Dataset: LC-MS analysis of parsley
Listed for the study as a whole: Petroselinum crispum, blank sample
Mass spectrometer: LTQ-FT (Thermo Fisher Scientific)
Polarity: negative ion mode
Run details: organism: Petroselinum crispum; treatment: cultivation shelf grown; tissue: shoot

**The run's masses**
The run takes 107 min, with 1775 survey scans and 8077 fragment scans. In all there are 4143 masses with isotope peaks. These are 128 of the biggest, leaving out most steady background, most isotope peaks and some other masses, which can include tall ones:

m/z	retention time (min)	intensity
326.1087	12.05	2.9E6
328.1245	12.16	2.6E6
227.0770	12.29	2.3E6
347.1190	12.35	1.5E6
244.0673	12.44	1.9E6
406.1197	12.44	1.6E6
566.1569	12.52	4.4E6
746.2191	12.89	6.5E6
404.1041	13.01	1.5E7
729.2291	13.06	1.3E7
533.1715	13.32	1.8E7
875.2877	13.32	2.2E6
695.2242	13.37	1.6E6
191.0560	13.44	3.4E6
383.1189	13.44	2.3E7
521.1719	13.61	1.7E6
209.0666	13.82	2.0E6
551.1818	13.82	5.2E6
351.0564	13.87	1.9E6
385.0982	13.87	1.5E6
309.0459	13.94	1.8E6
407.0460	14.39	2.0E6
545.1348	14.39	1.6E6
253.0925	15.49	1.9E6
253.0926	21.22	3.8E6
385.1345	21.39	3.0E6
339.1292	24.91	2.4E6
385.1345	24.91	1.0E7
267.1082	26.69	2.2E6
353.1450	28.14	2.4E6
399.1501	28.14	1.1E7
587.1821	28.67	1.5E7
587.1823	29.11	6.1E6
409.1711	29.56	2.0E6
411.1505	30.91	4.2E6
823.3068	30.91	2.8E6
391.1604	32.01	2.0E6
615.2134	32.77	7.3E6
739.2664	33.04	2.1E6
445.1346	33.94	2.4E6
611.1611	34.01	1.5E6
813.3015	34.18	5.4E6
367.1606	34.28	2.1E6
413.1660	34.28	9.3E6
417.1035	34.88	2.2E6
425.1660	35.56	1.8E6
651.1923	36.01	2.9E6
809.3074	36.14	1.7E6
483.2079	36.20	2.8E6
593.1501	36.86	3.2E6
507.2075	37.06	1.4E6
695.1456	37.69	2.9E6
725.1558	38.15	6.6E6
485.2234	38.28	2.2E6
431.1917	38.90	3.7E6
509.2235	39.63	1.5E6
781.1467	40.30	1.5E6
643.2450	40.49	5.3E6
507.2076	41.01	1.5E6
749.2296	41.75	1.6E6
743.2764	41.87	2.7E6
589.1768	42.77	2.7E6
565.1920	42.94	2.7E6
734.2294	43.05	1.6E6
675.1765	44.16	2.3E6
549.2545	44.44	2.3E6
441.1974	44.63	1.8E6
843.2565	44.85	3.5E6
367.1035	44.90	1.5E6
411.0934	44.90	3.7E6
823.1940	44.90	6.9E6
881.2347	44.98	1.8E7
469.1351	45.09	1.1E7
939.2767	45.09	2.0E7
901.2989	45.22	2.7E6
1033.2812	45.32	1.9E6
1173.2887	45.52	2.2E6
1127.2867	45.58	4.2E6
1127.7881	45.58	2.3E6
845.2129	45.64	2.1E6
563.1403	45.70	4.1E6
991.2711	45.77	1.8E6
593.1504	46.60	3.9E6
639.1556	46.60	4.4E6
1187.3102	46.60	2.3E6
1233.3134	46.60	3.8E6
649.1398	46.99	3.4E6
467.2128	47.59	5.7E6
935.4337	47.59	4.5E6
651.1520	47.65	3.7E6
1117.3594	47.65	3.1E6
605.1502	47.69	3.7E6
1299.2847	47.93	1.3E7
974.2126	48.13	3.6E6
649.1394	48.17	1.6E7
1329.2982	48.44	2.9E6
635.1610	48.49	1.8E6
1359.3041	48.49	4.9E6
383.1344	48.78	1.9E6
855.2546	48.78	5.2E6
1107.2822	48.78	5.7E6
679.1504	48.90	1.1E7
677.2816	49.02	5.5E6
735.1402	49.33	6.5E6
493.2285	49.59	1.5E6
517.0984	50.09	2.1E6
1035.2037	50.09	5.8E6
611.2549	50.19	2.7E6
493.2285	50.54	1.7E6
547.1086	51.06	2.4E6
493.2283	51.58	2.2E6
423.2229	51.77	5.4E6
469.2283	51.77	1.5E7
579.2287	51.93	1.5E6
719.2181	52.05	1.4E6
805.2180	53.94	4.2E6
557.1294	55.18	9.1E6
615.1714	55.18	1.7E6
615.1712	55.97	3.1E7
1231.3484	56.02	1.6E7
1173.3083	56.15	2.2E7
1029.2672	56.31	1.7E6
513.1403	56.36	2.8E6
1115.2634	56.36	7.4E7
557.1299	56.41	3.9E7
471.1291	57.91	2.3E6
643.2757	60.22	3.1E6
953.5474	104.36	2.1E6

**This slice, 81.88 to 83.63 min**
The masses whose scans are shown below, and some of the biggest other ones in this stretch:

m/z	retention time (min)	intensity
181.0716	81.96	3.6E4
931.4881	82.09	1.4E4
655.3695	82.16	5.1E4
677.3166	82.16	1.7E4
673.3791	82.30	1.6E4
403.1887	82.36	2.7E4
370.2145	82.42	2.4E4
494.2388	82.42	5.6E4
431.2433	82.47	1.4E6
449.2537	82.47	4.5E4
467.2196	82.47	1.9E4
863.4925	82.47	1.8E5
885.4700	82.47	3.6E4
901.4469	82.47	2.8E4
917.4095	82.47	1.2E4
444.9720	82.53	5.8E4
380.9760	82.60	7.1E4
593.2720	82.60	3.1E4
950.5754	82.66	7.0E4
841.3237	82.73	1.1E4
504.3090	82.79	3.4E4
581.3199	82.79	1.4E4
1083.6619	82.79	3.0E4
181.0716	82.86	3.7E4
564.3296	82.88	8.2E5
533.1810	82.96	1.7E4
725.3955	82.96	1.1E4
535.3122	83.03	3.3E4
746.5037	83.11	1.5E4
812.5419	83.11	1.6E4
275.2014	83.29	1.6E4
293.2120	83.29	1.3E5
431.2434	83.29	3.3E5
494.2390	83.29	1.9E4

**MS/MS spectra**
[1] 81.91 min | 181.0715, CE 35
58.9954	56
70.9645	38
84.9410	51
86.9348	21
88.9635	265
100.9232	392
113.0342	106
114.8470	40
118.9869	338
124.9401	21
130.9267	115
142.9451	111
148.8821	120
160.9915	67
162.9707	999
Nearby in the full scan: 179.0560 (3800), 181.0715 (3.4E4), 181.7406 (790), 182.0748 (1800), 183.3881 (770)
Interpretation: Best ion formula, uncertain: C6H13O6-. Some main peaks are unassigned, so the spectrum may be mixed.

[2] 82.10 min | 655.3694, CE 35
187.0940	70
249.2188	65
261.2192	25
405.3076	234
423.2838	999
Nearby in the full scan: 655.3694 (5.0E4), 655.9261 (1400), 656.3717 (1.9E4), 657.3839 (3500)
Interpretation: Best ion formula, uncertain: C34H55O12-. A better scan would help confirm this.

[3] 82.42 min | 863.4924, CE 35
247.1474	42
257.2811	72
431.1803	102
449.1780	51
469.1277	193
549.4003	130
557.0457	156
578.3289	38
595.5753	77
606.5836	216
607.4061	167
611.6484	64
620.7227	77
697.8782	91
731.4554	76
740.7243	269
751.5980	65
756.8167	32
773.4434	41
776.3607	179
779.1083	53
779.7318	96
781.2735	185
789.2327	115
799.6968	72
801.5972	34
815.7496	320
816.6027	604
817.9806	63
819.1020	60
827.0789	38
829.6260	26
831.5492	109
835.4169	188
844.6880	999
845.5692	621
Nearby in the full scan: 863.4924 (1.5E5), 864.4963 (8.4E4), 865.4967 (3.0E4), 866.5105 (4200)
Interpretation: Composition C50H71O12-; not identified further. Another ion of the same compound would help confirm this. Some main peaks are unassigned, so the spectrum may be mixed.

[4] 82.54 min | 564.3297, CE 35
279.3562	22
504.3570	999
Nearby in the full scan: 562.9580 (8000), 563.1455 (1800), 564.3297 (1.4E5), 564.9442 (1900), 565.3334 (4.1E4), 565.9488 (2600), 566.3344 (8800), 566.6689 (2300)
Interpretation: Composition C27H51NO9P-; not identified further. A better scan would help confirm this.

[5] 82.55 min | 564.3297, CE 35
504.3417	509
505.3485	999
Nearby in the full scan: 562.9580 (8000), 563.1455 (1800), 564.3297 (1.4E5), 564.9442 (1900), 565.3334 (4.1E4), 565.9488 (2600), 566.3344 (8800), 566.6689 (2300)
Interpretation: Composition C27H51NO9P-; not identified further. A better scan would help confirm this. Some main peaks are unassigned, so the spectrum may be mixed.

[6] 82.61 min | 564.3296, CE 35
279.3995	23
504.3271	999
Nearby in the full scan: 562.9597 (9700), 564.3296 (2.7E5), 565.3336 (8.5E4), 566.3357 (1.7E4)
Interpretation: Composition C27H51NO9P-; not identified further. A better scan would help confirm this.

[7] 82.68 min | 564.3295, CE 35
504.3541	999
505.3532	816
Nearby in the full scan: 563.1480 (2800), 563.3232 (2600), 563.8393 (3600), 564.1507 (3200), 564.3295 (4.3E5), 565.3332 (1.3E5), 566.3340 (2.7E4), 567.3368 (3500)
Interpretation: Composition C27H51NO9P-; not identified further. A better scan would help confirm this.

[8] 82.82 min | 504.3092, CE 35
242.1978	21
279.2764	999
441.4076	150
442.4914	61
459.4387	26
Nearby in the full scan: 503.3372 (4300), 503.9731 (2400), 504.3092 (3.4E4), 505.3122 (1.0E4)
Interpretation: Composition C25H47NO7P-; not identified further. A better scan would help confirm this.

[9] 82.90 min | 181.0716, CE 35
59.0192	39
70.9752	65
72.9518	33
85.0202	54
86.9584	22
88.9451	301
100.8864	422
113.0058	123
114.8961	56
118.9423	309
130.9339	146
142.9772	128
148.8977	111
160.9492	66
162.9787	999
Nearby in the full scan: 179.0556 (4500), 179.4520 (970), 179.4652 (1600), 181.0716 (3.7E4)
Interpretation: Best ion formula, uncertain: C6H13O6-. Some main peaks are unassigned, so the spectrum may be mixed.

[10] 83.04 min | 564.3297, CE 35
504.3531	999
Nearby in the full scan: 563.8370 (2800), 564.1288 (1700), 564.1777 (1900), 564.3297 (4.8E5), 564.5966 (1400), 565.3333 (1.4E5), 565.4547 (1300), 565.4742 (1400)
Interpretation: Best ion formula, uncertain: C27H51NO9P-. A better scan would help confirm this.

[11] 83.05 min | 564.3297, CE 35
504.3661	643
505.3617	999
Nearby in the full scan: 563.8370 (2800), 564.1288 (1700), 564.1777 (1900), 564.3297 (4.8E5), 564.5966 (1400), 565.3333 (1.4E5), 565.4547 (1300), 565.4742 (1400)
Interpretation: Best ion formula, uncertain: C27H51NO9P-. A better scan would help confirm this.

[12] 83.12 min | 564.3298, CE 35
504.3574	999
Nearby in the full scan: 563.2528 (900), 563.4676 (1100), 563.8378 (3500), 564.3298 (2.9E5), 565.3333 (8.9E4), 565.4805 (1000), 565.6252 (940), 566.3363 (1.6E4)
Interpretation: Best ion formula, uncertain: C27H51NO9P-. A better scan would help confirm this.

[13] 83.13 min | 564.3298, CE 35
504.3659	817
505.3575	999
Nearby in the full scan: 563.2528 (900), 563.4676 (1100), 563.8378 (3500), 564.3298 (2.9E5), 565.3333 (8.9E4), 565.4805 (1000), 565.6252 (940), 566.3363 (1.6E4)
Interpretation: Best ion formula, uncertain: C27H51NO9P-. A better scan would help confirm this.

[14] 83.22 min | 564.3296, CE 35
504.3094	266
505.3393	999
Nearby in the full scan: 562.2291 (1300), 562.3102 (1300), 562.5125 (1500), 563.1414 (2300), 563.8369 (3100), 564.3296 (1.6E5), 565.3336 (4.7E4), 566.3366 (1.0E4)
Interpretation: Composition C27H51NO9P-; not identified further.

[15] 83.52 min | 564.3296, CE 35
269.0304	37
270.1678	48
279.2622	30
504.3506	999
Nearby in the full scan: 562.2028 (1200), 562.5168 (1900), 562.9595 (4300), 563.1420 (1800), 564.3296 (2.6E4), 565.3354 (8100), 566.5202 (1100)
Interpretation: Best ion formula, uncertain: C27H51NO9P-. A better scan would help confirm this.

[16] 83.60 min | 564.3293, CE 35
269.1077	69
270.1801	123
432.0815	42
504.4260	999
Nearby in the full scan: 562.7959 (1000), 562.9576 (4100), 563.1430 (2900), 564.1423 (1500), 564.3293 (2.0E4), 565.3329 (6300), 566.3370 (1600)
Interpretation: Best ion formula, uncertain: C27H51NO9P-. A better scan would help confirm this. Some main peaks are unassigned, so the spectrum may be mixed.

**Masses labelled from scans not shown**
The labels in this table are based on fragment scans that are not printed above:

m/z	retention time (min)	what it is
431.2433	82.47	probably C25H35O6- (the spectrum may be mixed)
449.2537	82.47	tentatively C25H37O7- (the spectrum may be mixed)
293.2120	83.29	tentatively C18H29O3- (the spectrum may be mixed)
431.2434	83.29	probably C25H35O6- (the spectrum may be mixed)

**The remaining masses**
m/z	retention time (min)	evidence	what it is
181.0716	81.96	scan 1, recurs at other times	tentatively C6H13O6- (the spectrum may be mixed) (perhaps background, or a peak's tail)
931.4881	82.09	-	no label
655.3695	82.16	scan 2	tentatively C34H55O12-
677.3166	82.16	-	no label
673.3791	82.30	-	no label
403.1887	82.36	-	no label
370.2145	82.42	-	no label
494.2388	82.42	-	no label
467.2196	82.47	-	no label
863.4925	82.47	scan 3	probably C50H71O12- (the spectrum may be mixed)
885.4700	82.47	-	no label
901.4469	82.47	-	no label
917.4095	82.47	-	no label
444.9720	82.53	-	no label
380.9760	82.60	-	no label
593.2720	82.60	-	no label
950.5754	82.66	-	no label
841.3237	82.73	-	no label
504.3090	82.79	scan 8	probably C25H47NO7P-
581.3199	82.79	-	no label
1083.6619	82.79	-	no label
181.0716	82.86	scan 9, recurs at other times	tentatively C6H13O6- (the spectrum may be mixed) (perhaps background, or a peak's tail)
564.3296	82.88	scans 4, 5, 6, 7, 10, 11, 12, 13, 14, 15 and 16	probably C27H51NO9P-
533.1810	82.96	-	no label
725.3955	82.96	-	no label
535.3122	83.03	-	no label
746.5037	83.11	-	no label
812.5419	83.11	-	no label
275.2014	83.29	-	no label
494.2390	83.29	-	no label